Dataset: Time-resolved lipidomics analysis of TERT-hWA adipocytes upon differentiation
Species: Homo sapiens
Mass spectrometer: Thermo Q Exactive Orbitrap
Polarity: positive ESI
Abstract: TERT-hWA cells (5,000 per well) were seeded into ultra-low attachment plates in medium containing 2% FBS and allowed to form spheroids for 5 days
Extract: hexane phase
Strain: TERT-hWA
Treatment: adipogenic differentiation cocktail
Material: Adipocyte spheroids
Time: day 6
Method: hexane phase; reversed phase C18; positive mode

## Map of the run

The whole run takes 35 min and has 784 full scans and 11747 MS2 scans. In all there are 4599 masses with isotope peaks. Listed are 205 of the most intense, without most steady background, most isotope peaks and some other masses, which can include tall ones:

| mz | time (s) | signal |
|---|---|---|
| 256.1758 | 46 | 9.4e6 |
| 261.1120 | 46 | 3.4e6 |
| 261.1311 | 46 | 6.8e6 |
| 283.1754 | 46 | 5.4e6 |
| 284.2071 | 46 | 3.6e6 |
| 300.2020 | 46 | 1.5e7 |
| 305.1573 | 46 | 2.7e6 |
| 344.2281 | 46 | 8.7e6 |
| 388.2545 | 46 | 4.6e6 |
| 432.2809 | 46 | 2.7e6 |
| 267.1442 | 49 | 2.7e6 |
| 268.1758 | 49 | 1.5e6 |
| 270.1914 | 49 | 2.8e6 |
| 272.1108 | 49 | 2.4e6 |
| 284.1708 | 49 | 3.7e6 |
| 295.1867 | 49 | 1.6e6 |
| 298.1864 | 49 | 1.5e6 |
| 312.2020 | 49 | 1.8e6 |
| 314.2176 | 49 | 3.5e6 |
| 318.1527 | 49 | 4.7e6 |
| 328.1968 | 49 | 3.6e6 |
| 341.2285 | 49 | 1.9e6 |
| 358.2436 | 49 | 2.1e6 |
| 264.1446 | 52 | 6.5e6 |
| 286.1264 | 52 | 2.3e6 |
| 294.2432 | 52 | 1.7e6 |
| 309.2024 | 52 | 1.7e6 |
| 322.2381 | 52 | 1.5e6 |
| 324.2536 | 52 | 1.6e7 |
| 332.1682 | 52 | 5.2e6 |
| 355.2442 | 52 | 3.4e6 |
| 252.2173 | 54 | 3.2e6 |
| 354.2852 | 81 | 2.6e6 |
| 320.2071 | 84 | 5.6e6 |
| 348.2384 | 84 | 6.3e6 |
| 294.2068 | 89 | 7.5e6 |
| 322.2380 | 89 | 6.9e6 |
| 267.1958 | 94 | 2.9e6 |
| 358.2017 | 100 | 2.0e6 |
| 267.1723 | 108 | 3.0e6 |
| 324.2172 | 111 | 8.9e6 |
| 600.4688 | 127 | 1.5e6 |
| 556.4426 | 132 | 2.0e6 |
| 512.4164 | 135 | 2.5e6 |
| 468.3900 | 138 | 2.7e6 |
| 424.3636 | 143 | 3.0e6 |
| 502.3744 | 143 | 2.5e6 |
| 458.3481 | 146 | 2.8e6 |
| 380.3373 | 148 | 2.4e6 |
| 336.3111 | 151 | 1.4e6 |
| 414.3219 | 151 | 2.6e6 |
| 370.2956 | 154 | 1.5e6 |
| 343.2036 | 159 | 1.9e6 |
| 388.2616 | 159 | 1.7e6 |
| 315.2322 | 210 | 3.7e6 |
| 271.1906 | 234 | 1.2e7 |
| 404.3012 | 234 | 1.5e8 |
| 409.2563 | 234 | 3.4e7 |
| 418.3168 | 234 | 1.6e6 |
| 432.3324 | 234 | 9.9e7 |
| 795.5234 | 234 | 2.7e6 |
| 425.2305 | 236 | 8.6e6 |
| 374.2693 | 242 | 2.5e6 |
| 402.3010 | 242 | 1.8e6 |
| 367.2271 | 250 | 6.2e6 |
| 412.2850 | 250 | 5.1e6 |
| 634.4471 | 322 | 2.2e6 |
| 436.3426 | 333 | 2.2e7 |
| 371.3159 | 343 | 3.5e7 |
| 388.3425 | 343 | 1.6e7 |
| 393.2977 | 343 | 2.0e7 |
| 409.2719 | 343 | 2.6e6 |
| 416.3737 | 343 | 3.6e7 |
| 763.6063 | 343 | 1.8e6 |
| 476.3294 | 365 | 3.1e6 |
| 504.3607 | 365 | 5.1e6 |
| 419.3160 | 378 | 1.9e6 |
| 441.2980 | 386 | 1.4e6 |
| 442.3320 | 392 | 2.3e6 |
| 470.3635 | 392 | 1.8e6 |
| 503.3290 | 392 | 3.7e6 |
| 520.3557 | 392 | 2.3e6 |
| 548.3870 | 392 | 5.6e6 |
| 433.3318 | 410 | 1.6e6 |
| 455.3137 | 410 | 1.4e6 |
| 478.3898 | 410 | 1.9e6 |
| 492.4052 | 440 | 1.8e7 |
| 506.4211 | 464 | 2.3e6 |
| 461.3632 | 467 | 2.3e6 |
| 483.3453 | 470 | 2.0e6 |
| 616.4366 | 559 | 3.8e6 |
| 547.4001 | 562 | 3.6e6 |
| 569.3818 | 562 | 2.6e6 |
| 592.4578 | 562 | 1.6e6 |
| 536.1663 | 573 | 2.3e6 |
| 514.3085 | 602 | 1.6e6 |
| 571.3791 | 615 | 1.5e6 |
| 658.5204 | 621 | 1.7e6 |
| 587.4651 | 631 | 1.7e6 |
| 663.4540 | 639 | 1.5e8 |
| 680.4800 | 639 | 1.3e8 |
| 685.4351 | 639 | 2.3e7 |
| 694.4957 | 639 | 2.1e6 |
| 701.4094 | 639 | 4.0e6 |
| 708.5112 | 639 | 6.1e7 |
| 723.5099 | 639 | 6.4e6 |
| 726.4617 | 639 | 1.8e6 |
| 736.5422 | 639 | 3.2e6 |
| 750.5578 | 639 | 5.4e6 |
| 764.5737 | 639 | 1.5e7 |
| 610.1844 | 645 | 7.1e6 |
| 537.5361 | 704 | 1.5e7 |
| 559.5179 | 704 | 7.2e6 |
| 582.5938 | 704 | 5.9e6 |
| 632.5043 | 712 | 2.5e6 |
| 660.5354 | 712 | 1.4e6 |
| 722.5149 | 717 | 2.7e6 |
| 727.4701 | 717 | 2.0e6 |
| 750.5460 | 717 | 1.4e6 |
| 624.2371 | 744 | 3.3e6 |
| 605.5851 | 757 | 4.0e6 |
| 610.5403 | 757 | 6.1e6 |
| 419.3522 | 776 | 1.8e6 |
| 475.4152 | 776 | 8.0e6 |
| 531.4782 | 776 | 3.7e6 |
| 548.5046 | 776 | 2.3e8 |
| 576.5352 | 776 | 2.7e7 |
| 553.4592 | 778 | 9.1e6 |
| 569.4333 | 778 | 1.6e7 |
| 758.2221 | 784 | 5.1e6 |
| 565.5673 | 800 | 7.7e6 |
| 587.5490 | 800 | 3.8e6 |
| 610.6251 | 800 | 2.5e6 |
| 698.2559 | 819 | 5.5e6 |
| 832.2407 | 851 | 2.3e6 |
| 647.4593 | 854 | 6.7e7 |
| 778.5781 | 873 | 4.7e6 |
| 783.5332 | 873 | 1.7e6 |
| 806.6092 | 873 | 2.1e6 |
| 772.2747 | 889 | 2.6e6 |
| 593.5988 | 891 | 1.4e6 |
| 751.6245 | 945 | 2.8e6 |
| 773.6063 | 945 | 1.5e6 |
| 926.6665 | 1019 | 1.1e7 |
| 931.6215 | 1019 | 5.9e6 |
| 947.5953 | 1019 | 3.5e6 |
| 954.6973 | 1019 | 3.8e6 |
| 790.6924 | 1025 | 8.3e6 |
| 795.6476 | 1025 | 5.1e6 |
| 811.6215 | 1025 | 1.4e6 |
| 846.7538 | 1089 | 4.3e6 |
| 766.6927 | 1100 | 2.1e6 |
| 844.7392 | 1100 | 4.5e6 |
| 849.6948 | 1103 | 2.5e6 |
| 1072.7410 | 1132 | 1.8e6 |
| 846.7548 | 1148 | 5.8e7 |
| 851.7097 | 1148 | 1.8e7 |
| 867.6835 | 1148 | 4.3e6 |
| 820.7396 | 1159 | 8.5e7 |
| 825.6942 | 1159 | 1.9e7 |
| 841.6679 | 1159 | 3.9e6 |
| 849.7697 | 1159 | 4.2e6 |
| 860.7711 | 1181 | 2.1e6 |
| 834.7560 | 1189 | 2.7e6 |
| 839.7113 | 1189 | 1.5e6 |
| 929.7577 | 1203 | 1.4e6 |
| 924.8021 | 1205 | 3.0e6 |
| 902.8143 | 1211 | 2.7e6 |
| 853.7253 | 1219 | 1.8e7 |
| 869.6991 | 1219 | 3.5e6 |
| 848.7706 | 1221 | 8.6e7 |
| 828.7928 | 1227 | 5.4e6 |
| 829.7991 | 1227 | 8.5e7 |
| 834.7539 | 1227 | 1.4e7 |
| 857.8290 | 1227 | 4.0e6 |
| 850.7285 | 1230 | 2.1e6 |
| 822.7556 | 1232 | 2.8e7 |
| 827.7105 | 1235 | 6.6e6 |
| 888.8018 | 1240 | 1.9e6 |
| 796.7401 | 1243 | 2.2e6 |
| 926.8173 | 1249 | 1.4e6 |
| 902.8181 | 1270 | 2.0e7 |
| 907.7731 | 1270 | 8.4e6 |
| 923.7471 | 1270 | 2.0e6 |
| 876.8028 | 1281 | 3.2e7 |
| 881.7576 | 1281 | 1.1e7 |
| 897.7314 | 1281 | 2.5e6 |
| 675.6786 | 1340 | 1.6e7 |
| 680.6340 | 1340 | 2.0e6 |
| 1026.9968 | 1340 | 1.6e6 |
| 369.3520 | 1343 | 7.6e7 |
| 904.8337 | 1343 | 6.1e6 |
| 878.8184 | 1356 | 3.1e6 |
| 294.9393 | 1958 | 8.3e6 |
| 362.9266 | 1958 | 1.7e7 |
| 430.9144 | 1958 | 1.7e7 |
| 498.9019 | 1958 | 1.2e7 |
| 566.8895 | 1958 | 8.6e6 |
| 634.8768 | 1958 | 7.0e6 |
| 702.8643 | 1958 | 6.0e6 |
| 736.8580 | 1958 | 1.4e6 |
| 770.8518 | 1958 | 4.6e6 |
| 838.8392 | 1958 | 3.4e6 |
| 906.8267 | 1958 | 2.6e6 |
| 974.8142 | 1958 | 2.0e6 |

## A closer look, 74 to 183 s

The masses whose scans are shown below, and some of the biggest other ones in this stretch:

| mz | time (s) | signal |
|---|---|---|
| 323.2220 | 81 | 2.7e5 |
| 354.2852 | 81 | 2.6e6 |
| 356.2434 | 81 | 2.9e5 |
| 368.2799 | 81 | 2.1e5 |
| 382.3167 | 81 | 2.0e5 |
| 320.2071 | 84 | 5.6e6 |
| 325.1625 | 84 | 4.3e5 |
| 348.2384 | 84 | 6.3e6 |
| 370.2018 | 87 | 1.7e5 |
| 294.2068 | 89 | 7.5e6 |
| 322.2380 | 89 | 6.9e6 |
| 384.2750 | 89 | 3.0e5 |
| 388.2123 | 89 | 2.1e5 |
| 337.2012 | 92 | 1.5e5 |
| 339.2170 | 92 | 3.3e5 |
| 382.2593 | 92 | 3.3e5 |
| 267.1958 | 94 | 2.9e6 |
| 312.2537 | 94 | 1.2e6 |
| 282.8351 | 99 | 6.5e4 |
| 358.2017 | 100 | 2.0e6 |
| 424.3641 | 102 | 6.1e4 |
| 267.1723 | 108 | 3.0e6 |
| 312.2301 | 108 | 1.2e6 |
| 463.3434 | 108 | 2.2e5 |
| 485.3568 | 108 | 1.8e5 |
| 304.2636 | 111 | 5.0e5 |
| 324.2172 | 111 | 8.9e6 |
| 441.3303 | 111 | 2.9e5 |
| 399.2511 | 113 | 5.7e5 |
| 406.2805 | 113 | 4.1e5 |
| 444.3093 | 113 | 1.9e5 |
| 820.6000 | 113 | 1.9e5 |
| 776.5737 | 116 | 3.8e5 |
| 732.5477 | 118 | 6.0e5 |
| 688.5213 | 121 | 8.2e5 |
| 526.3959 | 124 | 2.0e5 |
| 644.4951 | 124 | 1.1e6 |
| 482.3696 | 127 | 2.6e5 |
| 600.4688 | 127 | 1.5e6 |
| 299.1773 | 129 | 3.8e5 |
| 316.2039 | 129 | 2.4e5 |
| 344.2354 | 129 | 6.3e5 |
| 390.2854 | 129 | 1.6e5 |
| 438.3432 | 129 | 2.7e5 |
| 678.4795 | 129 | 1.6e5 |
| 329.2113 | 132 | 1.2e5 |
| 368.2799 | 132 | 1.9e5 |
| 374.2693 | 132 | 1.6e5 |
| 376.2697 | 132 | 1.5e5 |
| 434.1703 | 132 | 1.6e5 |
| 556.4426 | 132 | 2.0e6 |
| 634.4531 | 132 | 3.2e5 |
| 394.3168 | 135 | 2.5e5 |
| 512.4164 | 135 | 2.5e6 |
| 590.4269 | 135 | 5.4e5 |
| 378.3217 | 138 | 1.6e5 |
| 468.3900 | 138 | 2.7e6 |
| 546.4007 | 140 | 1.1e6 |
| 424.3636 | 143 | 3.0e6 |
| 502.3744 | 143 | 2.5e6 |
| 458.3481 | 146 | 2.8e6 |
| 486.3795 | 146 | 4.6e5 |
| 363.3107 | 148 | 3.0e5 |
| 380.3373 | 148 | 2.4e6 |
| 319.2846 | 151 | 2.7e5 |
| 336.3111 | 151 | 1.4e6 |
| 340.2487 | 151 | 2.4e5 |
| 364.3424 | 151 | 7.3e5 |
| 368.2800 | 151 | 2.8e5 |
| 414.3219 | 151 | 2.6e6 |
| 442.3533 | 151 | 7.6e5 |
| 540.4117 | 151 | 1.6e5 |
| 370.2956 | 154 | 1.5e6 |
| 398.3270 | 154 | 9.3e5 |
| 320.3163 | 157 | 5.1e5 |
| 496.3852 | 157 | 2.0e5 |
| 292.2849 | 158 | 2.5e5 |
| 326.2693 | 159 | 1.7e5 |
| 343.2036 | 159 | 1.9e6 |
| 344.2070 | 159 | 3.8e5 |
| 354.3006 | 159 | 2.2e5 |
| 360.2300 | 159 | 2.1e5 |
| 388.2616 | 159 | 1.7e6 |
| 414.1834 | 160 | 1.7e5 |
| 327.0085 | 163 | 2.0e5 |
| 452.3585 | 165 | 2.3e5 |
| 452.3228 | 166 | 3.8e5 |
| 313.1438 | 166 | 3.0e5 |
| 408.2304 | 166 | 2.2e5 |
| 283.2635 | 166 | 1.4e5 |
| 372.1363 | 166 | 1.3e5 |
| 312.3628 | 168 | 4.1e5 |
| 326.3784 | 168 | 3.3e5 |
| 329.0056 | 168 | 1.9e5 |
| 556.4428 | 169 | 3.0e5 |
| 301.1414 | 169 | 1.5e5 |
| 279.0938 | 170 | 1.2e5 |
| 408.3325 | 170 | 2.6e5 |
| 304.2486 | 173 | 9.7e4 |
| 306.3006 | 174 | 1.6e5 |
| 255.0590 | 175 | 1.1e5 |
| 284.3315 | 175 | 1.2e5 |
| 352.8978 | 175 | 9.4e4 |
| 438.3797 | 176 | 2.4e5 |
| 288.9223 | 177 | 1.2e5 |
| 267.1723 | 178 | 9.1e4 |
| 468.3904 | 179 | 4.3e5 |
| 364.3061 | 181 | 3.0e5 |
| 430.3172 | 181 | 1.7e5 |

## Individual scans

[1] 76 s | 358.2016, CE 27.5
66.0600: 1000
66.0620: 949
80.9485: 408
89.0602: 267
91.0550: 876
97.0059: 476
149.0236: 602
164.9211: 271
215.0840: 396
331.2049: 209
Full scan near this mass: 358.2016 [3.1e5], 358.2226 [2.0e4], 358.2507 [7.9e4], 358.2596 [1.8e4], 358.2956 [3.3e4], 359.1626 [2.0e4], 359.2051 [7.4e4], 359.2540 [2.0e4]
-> Best ion formula, uncertain: C21H28NO4+. This scan alone may not settle the call. Some main peaks are unassigned, so the spectrum may be mixed.

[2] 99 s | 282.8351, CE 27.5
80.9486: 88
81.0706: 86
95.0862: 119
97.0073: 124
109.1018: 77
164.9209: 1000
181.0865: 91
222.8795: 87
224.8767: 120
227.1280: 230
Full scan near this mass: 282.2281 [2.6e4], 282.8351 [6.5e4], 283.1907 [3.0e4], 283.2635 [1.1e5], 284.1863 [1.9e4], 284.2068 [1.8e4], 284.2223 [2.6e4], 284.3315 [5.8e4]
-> Likely inorganic or metal-containing ion. The spectrum may be mixed.

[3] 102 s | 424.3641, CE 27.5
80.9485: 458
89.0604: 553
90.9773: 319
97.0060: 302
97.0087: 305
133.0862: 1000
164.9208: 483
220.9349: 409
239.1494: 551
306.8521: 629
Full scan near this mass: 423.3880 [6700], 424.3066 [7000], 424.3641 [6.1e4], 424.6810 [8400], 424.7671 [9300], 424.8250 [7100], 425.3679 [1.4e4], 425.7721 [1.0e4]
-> [M+NH4]+ of C22H46O6; probably Laureth-5, CCCCCCCCCCCCOCCOCCOCCOCCOCCO or a near isomer. Some main peaks are unassigned, so the spectrum may be mixed.

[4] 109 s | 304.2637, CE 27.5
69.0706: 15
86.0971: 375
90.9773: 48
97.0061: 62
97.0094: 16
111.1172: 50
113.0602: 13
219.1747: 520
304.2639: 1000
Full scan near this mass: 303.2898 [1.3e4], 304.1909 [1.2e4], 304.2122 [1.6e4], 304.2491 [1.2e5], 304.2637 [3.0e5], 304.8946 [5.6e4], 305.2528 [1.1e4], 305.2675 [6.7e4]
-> Formula candidates: C20H34NO+, score 0.94. If right, neutral C20H33NO, [M+H]+. If C20H34NO+: assigned product ions: 219.1747 C15H23O+, 86.0971 C5H12N+.

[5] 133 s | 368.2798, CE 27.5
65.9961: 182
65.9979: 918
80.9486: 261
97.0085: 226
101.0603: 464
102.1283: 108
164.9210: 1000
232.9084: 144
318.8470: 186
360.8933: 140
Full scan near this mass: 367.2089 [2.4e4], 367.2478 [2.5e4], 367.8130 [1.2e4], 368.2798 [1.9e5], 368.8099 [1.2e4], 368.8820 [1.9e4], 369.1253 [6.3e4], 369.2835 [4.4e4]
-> Best ion formula, uncertain: C21H38NO4+. This scan alone may not settle the call. Some main peaks are unassigned, so the spectrum may be mixed.

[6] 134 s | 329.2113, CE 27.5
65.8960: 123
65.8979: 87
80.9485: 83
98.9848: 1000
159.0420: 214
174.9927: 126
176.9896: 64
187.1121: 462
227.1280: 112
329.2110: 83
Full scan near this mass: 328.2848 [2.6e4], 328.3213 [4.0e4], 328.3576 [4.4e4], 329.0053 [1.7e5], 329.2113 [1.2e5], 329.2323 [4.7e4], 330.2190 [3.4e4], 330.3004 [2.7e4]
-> Ion C21H29O3+, likely [M+H]+ of C21H28O3; structure open. Some main peaks are unassigned, so the spectrum may be mixed. The spectrum may be mixed.

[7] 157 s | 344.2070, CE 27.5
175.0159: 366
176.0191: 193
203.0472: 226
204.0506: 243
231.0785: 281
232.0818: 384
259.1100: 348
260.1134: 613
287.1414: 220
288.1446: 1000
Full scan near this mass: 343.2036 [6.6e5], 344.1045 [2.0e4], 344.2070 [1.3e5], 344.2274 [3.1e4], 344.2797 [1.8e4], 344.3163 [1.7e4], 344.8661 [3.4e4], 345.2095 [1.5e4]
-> The ion is C18H32O4P+. The selected precursor is its M+1 isotope peak.

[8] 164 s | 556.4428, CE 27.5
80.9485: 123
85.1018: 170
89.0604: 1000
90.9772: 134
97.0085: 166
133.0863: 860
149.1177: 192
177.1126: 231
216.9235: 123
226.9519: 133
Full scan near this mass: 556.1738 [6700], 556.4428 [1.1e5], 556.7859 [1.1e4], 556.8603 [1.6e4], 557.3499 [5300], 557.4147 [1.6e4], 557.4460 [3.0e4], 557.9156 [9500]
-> Tentatively Octaethylene glycol monododecyl ether, CCCCCCCCCCCCOCCOCCOCCOCCOCCOCCOCCOCCO or a related isomer (C28H58O9, [M+NH4]+). Likely class: Organooxygen compounds. This scan alone may not settle the call.

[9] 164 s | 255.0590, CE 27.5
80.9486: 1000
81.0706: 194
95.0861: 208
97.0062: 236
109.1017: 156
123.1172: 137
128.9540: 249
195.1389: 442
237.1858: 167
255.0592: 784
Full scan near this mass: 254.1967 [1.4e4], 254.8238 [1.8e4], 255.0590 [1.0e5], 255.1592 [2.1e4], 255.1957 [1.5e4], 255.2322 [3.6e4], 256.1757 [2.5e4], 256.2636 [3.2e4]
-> Not annotated.

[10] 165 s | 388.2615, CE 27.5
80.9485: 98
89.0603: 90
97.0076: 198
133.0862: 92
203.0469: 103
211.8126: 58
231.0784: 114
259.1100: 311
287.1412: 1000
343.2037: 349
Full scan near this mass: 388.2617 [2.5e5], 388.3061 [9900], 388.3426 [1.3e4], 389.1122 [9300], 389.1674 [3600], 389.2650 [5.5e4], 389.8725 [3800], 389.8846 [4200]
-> Assigned product ions: 343.2037 C18H32O4P+, 287.1412 C14H24O4P+. Ion C20H39NO4P+, likely [M+NH4]+ of C20H35O4P; structure open.

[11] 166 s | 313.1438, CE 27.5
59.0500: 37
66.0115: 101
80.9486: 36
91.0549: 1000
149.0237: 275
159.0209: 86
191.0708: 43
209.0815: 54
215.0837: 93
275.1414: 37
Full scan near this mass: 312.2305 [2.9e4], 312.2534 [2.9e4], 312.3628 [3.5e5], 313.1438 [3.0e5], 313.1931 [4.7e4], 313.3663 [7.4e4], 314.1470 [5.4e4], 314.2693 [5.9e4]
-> Peaks explained: 209.0815 C11H13O4+, 149.0237 C8H5O3+, 91.0549 C7H7+. [M+H]+ of C19H20O4; probably Benzyl butyl phthalate, CCCCOC(=O)c1ccccc1C(=O)OCc1ccccc1 or a near isomer. Likely class: Benzene and substituted derivatives.

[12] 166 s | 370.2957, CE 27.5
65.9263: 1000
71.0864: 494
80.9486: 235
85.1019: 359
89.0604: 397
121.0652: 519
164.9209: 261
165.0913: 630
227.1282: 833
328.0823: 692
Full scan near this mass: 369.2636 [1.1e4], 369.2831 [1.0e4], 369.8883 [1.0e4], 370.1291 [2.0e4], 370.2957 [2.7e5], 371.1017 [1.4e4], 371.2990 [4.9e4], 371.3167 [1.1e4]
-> Assigned ions: 227.1282 C12H19O4+, 165.0913 C10H13O2+, 121.0652 C8H9O+, 85.1019 C6H13+, 71.0864 C5H11+. Ion C21H40NO4+, likely [M+NH4]+ of C21H36O4; structure open.
Structure candidates for C21H36O4 [M+NH4]+, most likely first: 0.18 CCCCCCC(C)(C)c1ccc(OCCOCCOCCO)cc1 | 0.82 something else

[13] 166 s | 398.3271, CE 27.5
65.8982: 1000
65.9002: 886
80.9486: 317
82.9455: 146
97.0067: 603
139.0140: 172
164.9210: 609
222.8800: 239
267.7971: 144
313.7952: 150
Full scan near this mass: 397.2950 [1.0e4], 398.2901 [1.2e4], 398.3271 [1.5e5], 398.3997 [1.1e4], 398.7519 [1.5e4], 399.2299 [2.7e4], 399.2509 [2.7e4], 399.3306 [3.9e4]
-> The ion is C23H44NO4+. This scan alone may not settle the call. Some main peaks are unassigned, so the spectrum may be mixed.

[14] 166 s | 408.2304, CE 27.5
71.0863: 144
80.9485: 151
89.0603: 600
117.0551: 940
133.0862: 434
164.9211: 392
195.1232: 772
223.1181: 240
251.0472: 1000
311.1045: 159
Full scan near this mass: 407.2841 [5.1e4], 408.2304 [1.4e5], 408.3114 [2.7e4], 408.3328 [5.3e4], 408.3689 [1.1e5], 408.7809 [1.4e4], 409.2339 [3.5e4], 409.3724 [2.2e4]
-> Small ions: 133.0862 C6H13O3+, 117.0551 C5H9O3+, 89.0603 C4H9O2+, 71.0863 C5H11+. Commonly read as 133.0862 (polyethylene glycol unit), 89.0603 (polyethylene glycol unit), though other structures fit. The spectrum may be mixed.

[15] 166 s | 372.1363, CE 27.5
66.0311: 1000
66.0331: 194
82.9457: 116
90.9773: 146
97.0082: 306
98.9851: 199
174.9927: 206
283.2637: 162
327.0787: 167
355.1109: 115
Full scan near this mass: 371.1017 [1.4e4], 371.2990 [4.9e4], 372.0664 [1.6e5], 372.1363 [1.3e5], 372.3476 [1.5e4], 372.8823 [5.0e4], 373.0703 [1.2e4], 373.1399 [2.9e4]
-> Not annotated. The spectrum may be mixed.

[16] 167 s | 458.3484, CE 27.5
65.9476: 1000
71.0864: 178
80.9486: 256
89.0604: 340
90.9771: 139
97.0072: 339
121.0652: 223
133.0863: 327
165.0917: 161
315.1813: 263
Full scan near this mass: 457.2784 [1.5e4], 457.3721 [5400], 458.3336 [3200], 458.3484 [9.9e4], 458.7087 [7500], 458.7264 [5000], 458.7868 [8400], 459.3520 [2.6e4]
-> Fragments: 315.1813 C16H27O6+, 121.0652 C8H9O+. Best ion formula, uncertain: C25H48NO6+. Some main peaks are unassigned, so the spectrum may be mixed.

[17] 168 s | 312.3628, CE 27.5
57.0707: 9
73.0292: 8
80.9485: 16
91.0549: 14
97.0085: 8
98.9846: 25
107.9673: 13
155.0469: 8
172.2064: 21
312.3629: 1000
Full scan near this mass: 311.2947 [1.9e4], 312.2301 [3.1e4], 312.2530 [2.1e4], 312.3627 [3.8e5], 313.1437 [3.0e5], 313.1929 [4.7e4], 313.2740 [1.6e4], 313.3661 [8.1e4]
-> Small ions: 172.2064 C11H26N+, 91.0549 C7H7+, 73.0292 C3H5O2+, 57.0707 C4H9+. Commonly read as 91.0549 (benzyl or tropylium), though other structures fit.

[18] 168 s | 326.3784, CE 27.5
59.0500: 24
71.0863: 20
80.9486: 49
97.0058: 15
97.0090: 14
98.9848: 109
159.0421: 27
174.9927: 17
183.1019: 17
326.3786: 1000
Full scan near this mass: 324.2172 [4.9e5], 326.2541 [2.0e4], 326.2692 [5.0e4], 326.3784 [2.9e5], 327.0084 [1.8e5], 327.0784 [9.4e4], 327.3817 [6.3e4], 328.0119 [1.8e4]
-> Best ion formula, uncertain: C22H48N+. This spectrum alone may not be enough to confirm it.

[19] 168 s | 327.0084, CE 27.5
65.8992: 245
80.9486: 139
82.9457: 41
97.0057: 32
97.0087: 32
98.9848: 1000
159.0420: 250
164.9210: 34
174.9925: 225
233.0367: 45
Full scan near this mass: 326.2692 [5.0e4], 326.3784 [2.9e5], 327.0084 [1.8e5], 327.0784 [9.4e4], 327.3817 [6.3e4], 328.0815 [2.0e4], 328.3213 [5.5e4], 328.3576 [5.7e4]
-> Best ion formula, uncertain: C9H19Cl3O4P+. The spectrum may be mixed.

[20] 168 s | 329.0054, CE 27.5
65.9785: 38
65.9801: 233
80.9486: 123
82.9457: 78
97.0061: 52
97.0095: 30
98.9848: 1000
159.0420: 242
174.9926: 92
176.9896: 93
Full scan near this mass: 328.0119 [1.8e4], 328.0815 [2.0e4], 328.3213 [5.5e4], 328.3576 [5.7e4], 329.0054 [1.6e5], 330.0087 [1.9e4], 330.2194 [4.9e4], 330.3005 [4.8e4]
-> Best ion formula, uncertain: C9H19Cl3O4P+. The selected precursor is its M+2 isotope peak.

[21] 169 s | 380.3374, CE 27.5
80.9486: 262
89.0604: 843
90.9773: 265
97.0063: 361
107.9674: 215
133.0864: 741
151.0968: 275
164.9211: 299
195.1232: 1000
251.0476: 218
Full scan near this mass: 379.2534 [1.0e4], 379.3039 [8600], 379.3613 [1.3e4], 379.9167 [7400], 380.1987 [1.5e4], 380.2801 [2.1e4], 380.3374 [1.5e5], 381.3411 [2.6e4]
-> Assigned ions: 195.1232 C8H19O5+, 151.0968 C6H15O4+. Tentatively 3,6,9,12-Tetraoxatetracosan-1-ol, CCCCCCCCCCCCOCCOCCOCCOCCO or a related isomer (C20H42O5, [M+NH4]+). Likely class: Organooxygen compounds.

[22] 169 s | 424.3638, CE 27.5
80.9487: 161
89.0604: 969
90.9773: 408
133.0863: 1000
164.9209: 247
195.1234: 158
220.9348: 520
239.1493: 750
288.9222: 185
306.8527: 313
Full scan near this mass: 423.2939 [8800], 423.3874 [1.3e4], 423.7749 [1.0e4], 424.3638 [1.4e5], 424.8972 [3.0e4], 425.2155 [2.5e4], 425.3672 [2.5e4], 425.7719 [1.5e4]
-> Assigned ions: 239.1493 C10H23O6+, 195.1234 C8H19O5+. Tentatively Laureth-5, CCCCCCCCCCCCOCCOCCOCCOCCOCCO or a related isomer (C22H46O6, [M+NH4]+). Likely class: Organooxygen compounds.

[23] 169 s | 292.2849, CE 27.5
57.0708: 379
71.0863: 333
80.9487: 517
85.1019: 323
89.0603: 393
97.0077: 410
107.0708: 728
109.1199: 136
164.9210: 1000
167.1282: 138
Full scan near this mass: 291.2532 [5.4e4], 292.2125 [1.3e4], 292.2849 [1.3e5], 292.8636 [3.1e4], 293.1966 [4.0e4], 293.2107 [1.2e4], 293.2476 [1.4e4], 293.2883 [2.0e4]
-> The ion is C16H38NO3+. This scan alone may not settle the call. Some main peaks are unassigned, so the spectrum may be mixed.

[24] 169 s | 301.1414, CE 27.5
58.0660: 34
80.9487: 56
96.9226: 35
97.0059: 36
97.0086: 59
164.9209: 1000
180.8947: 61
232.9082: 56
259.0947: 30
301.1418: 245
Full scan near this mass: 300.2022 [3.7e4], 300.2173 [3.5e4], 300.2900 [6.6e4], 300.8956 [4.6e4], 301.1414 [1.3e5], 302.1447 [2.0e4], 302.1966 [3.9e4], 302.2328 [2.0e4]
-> The ion is C16H22NaO4+. Another ion of the same compound would help confirm this. Some main peaks are unassigned, so the spectrum may be mixed.

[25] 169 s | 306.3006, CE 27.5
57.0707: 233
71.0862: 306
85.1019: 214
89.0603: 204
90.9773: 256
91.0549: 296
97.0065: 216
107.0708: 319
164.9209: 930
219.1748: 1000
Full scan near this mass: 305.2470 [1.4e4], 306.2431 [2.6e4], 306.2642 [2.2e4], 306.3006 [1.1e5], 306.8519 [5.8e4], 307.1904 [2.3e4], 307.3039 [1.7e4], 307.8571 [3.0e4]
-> Peaks explained: 107.0708 C4H11O3+, 85.1019 C6H13+, 71.0862 C5H11+, 57.0707 C4H9+. Ion C17H40NO3+, likely [M+NH4]+ of C17H36O3; structure open. Some main peaks are unassigned, so the spectrum may be mixed.

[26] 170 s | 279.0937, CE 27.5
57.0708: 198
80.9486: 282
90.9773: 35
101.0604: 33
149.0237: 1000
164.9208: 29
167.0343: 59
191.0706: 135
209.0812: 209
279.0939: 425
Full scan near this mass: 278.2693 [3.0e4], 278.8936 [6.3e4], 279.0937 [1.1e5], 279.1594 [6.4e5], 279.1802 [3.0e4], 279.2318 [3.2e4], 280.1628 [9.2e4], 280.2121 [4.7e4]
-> Best ion formula, uncertain: C18H16OP+. Some main peaks are unassigned, so the spectrum may be mixed. The spectrum may be mixed.

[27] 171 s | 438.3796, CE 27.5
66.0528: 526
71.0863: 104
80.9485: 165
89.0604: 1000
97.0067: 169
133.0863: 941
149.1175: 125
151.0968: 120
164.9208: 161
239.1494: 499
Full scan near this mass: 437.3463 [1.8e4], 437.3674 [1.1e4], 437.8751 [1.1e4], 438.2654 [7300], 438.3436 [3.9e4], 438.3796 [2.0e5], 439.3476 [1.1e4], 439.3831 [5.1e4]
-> Fragment formulas: 239.1494 C10H23O6+, 151.0968 C6H15O4+, 149.1175 C7H17O3+, 71.0863 C5H11+. Ion C23H52NO6+, likely [M+NH4]+ of C23H48O6; structure open.
Structure candidates for C23H48O6 [M+NH4]+, most likely first: 0.15 2-[2-[2-[2-(2-tridecoxyethoxy)ethoxy]ethoxy]ethoxy]ethanol, CCCCCCCCCCCCCOCCOCCOCCOCCOCCO | 0.08 CCCCCCCCCCCC(C)OCCOCCOCCOCCOCCO (in silico) | 0.77 something else

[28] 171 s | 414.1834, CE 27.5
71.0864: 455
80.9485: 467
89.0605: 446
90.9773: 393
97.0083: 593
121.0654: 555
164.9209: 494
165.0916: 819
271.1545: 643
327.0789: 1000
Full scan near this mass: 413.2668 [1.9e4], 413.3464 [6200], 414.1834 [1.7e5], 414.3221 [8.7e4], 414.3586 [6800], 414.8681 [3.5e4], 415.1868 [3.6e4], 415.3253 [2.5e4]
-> Small ions: 121.0654 C8H9O+, 89.0605 C4H9O2+, 71.0864 C5H11+. Commonly read as 89.0605 (polyethylene glycol unit), though other structures fit.

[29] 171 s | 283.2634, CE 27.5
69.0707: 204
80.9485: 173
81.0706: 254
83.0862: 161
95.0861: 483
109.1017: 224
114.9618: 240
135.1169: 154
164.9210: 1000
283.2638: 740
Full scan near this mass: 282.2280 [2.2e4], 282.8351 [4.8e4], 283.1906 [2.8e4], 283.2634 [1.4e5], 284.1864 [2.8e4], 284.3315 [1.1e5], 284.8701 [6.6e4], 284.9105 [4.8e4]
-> Fragments: 109.1017 C8H13+, 95.0861 C7H11+, 81.0706 C6H9+, 69.0707 C5H9+. Ion C18H35O2+, likely [M+H]+ of C18H34O2; structure open.

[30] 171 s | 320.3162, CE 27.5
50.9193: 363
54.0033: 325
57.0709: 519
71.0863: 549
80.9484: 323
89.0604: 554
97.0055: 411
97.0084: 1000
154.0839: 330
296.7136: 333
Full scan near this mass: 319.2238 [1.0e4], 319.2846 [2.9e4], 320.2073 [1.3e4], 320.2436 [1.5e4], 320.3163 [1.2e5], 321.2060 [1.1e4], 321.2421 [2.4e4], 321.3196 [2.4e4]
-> Best ion formula, uncertain: C18H42NO3+. This scan alone may not settle the call. Some main peaks are unassigned, so the spectrum may be mixed.

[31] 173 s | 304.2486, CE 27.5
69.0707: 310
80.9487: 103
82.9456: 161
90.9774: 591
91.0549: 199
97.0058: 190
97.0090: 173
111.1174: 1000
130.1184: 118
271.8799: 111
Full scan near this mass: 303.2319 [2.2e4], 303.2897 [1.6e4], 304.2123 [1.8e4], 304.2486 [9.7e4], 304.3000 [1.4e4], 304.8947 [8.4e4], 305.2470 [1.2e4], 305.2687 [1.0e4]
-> The ion is C16H34NO4+. This scan alone may not settle the call.

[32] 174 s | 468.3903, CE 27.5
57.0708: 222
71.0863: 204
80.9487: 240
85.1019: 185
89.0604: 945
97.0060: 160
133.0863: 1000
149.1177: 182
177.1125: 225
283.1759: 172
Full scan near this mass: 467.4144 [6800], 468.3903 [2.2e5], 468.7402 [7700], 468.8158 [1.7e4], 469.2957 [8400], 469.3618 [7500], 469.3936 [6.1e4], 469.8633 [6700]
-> Assigned product ions: 71.0863 C5H11+, 57.0708 C4H9+. Ion C24H54NO7+, likely [M+NH4]+ of C24H50O7; structure open. Likely class: Organooxygen compounds.
Structure candidates for C24H50O7 [M+NH4]+, most likely first: 0.19 Hexaethylene glycol monododecyl ether, CCCCCCCCCCCCOCCOCCOCCOCCOCCOCCO | 0.81 something else

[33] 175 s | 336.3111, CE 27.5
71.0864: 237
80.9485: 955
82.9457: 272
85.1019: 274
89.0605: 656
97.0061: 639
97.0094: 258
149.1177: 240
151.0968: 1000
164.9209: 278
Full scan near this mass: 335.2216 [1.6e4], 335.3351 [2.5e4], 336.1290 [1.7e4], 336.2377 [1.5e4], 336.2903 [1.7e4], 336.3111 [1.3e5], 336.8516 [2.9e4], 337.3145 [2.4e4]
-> Fragments: 151.0968 C6H15O4+, 149.1177 C7H17O3+, 85.1019 C6H13+. Tentatively Triethylene Glycol Monododecyl Ether, CCCCCCCCCCCCOCCOCCOCCO or a related isomer (C18H38O4, [M+NH4]+).

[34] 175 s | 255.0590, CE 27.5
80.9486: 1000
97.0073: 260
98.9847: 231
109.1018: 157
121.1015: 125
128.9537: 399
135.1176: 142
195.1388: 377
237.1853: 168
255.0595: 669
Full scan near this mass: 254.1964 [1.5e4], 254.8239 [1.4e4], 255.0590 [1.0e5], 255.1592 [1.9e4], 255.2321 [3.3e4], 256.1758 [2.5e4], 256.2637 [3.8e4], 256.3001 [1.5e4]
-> No confident match or formula. The spectrum may be mixed.

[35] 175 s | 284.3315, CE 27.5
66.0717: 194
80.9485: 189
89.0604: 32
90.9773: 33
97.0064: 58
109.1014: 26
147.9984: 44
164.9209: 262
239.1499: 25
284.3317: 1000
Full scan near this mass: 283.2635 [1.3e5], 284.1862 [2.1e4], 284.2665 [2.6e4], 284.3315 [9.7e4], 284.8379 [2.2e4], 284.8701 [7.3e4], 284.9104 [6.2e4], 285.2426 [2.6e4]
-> No confident match or formula. The spectrum may be mixed.

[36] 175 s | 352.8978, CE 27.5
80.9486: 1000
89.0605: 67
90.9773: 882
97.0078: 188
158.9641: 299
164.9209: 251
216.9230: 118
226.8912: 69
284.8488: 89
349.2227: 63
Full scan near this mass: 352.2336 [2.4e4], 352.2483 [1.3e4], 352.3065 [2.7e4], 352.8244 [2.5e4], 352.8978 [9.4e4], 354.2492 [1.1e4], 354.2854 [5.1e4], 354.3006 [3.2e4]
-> Likely inorganic or metal-containing ion.

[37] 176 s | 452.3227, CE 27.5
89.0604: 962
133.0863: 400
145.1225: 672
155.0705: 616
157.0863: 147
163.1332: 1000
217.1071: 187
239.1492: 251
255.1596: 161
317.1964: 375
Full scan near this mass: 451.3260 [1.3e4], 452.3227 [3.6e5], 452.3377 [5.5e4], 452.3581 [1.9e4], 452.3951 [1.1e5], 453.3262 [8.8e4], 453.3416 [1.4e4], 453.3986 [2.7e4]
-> Assigned ions: 163.1332 C8H19O3+, 155.0705 C8H11O3+, 145.1225 C8H17O2+, 89.0604 C4H9O2+. Likely Bis[2-(2-butoxyethoxy)ethyl] hexandioate, CCCCOCCOCCOC(=O)CCCCC(=O)OCCOCCOCCCC (C22H42O8, [M+NH4]+).
Structure candidates for C22H42O8 [M+NH4]+, most likely first: 0.71 Bis[2-(2-butoxyethoxy)ethyl] hexandioate, CCCCOCCOCCOC(=O)CCCCC(=O)OCCOCCOCCCC | 0.29 something else

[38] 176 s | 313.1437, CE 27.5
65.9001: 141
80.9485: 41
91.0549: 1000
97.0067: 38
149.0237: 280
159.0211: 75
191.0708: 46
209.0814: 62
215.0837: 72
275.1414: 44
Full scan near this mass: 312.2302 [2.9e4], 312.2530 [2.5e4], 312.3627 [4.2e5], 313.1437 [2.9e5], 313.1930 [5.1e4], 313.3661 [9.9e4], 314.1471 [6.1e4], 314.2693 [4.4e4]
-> Assigned product ions: 209.0814 C11H13O4+, 191.0708 C11H11O3+, 149.0237 C8H5O3+, 91.0549 C7H7+. [M+H]+ of C19H20O4; probably Benzyl butyl phthalate, CCCCOC(=O)c1ccccc1C(=O)OCc1ccccc1 or a near isomer. Likely class: Benzene and substituted derivatives.

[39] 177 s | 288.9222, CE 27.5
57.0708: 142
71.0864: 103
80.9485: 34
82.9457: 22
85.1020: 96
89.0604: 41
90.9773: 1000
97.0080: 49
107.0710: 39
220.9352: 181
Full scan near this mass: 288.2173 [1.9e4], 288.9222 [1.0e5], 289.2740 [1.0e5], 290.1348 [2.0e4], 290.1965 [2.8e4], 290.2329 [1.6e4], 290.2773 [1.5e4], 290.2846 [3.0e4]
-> Likely inorganic or metal-containing ion. The spectrum may be mixed.

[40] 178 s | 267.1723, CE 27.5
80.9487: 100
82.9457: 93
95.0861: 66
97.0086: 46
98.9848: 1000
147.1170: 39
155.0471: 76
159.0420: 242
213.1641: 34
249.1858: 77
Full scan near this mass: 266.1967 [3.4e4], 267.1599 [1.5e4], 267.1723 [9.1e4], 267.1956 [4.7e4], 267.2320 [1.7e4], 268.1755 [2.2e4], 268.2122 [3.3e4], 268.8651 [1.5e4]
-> Fragments: 155.0471 C4H12O4P+, 98.9848 H4O4P+, 95.0861 C7H11+. [M+H]+ of C12H27O4P; probably Tributyl phosphate, CCCCOP(=O)(OCCCC)OCCCC or a near isomer. Likely class: Organic phosphoric acids and derivatives. The spectrum may be mixed.
Structure candidates for C12H27O4P [M+H]+, most likely first: 0.39 Tributyl phosphate, CCCCOP(=O)(OCCCC)OCCCC | 0.04 Triisobutyl phosphate, CC(C)COP(=O)(OCC(C)C)OCC(C)C | 0.57 something else

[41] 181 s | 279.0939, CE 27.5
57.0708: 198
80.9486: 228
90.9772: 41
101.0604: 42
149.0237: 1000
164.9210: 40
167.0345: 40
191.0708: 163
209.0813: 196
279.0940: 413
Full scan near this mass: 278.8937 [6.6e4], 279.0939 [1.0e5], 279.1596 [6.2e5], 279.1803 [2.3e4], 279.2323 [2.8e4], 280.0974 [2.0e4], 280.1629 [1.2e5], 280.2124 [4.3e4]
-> Best ion formula, uncertain: C18H16OP+. Some main peaks are unassigned, so the spectrum may be mixed. The spectrum may be mixed.

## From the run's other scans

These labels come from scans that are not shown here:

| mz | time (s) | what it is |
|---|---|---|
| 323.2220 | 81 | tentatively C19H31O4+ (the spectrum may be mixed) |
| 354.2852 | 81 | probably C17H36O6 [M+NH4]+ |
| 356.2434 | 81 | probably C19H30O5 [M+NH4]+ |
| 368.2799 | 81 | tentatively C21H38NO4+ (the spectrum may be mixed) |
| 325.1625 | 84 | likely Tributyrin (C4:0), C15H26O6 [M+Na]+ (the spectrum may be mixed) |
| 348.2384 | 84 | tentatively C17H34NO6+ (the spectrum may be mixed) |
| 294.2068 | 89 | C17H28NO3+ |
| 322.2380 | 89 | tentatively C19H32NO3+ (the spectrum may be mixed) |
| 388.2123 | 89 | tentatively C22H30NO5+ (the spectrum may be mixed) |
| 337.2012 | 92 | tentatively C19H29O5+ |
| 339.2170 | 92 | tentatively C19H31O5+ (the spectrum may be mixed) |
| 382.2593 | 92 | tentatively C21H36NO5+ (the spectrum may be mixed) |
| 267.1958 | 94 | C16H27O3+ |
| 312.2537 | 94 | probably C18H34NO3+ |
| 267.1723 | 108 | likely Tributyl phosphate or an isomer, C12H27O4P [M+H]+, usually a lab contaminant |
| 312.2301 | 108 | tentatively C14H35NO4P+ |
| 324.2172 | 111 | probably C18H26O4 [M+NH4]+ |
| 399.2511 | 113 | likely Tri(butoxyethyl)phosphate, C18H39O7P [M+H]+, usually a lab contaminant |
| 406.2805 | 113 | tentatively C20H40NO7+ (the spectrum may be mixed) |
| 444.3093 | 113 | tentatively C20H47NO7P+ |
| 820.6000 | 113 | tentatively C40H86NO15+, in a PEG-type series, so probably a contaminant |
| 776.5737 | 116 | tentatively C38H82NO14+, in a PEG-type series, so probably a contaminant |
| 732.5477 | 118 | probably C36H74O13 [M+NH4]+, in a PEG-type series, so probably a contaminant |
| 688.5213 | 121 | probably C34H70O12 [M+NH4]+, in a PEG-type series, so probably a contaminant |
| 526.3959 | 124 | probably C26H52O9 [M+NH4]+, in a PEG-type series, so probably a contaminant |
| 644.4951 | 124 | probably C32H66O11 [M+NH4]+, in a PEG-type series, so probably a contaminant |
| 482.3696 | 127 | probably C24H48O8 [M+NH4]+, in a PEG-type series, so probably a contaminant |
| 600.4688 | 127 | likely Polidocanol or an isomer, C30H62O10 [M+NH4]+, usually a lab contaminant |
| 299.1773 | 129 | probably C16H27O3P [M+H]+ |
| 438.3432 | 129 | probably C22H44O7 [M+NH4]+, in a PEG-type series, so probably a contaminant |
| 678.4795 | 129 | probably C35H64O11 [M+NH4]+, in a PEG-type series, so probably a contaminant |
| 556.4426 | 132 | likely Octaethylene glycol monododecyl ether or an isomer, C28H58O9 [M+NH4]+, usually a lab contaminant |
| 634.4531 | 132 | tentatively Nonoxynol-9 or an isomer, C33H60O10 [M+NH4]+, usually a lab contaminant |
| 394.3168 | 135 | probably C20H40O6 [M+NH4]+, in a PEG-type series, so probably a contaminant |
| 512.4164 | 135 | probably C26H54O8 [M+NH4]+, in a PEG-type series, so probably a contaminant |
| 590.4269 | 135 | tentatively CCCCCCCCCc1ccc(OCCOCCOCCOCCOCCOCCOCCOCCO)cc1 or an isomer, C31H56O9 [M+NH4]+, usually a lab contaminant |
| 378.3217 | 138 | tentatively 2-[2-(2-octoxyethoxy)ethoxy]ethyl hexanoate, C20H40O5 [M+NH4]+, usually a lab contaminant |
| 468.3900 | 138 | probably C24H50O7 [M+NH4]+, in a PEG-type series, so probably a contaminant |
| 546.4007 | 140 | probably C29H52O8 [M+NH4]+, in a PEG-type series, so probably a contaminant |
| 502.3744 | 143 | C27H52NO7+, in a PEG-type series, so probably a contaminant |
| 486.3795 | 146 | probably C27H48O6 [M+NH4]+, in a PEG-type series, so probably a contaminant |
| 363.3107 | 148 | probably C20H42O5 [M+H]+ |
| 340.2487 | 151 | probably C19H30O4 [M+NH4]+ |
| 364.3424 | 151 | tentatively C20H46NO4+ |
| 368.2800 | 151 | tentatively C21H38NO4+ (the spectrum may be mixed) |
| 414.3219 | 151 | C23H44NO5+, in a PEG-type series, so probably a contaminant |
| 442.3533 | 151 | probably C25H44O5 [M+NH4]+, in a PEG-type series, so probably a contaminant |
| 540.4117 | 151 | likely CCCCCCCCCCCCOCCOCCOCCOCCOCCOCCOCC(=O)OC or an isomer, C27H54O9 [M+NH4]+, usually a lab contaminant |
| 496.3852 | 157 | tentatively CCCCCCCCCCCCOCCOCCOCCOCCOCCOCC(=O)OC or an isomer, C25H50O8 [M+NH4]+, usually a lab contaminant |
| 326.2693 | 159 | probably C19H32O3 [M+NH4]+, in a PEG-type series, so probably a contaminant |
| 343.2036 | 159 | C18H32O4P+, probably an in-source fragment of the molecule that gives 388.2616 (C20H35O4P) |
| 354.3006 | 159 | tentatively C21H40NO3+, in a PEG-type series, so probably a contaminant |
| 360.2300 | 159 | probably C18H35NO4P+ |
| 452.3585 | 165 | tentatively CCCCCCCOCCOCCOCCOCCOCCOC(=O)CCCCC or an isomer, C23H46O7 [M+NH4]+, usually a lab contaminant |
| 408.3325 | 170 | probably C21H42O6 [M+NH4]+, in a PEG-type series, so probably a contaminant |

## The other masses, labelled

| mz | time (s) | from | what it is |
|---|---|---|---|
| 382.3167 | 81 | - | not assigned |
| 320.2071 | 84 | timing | probably [M+NH4]+ of the molecule that gives 325.1625 (likely Tributyrin (C4:0)) |
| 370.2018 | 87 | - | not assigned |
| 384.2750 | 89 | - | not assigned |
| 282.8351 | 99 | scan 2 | probably an inorganic or metal-containing ion |
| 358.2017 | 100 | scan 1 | tentatively C21H28NO4+ (the spectrum may be mixed) |
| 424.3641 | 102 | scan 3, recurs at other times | likely Laureth-5 or an isomer, C22H46O6 [M+NH4]+ (the spectrum may be mixed), usually a lab contaminant (perhaps background, or a peak's tail) |
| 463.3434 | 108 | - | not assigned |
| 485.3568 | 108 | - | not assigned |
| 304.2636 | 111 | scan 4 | not assigned |
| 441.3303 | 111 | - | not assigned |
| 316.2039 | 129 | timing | probably [M+NH4]+ of the molecule that gives 299.1773 (C16H27O3P) |
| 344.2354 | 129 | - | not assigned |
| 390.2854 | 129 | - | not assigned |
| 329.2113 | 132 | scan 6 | probably C21H28O3 [M+H]+ (the spectrum may be mixed) |
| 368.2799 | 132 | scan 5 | tentatively C21H38NO4+ (the spectrum may be mixed) |
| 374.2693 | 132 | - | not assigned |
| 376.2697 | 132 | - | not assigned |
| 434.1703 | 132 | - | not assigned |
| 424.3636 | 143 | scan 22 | tentatively Laureth-5 or an isomer, C22H46O6 [M+NH4]+, usually a lab contaminant |
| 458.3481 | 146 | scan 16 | tentatively C25H48NO6+ (the spectrum may be mixed), in a PEG-type series, so probably a contaminant |
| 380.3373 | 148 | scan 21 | tentatively 3,6,9,12-Tetraoxatetracosan-1-ol or an isomer, C20H42O5 [M+NH4]+, usually a lab contaminant |
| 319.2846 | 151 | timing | probably [M+H]+ of the molecule that gives 336.3111 (tentatively Triethylene Glycol Monododecyl Ether or an isomer), usually a lab contaminant |
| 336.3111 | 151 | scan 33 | tentatively Triethylene Glycol Monododecyl Ether or an isomer, C18H38O4 [M+NH4]+, usually a lab contaminant |
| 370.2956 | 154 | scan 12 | probably C21H36O4 [M+NH4]+, in a PEG-type series, so probably a contaminant |
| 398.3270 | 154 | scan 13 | probably C23H44NO4+ (the spectrum may be mixed), in a PEG-type series, so probably a contaminant |
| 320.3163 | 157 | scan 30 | tentatively C18H42NO3+ (the spectrum may be mixed) |
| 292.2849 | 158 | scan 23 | probably C16H38NO3+ (the spectrum may be mixed) |
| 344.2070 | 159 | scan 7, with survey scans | probably an isotope peak of 343.2036 |
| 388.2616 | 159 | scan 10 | probably C20H35O4P [M+NH4]+ |
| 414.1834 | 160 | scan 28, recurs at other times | not assigned (perhaps background, or a peak's tail) |
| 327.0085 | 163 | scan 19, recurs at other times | tentatively C9H19Cl3O4P+ (the spectrum may be mixed) (perhaps background, or a peak's tail) |
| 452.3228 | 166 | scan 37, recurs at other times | likely Bis[2-(2-butoxyethoxy)ethyl] hexandioate, C22H42O8 [M+NH4]+, usually a lab contaminant (perhaps background, or a peak's tail) |
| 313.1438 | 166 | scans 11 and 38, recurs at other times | likely Benzyl butyl phthalate or an isomer, C19H20O4 [M+H]+, usually a lab contaminant (perhaps background, or a peak's tail) |
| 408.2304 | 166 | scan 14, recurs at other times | not assigned (perhaps background, or a peak's tail) |
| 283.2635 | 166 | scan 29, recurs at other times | probably C18H34O2 [M+H]+ (perhaps background, or a peak's tail) |
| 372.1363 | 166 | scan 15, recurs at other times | not assigned (perhaps background, or a peak's tail) |
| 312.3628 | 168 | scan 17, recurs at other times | not assigned (perhaps background, or a peak's tail) |
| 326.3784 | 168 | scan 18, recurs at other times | tentatively C22H48N+ (perhaps background, or a peak's tail) |
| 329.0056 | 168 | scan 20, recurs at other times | perhaps an isotope peak of C9H19Cl3O4P+ (perhaps background, or a peak's tail) |
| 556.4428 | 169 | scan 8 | tentatively Octaethylene glycol monododecyl ether or an isomer, C28H58O9 [M+NH4]+, usually a lab contaminant |
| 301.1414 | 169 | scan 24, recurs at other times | probably C16H22NaO4+ (the spectrum may be mixed) (perhaps background, or a peak's tail) |
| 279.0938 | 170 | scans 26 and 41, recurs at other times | tentatively C18H16OP+ (the spectrum may be mixed) (perhaps background, or a peak's tail) |
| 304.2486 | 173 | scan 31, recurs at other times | probably C16H34NO4+ (perhaps background, or a peak's tail) |
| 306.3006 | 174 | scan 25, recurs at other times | probably C17H36O3 [M+NH4]+ (the spectrum may be mixed) (perhaps background, or a peak's tail) |
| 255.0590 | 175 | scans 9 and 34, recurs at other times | not assigned (perhaps background, or a peak's tail) |
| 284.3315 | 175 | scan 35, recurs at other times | not assigned (perhaps background, or a peak's tail) |
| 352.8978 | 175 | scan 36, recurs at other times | probably an inorganic or metal-containing ion (perhaps background, or a peak's tail) |
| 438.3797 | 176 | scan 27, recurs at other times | probably C23H48O6 [M+NH4]+ (perhaps background, or a peak's tail) |
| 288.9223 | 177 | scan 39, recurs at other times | probably an inorganic or metal-containing ion (perhaps background, or a peak's tail) |
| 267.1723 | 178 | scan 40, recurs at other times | likely Tributyl phosphate or an isomer, C12H27O4P [M+H]+ (the spectrum may be mixed), usually a lab contaminant (perhaps background, or a peak's tail) |
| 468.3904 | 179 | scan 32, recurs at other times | probably C24H50O7 [M+NH4]+ (perhaps background, or a peak's tail) |
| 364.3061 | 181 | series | likely an ethoxylated polymer, in a series 44.026 Da apart in neutral mass |
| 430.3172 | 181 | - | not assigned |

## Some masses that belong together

- At 84 s, 2 masses probably come from one molecule, likely Tributyrin (C4:0) (C15H26O6): 325.1625 [M+Na]+ and 320.2071 [M+NH4]+.
- At 129 s, 2 masses probably come from one molecule, C16H27O3P: 299.1773 [M+H]+ and 316.2039 [M+NH4]+.
- At 151 s, 2 masses probably come from one molecule, tentatively Triethylene Glycol Monododecyl Ether or an isomer (C18H38O4), usually a lab contaminant: 336.3111 [M+NH4]+ and 319.2846 [M+H]+.
- At 159 s, 2 masses probably come from one molecule, C20H35O4P: 388.2616 [M+NH4]+ and 343.2036 fragment.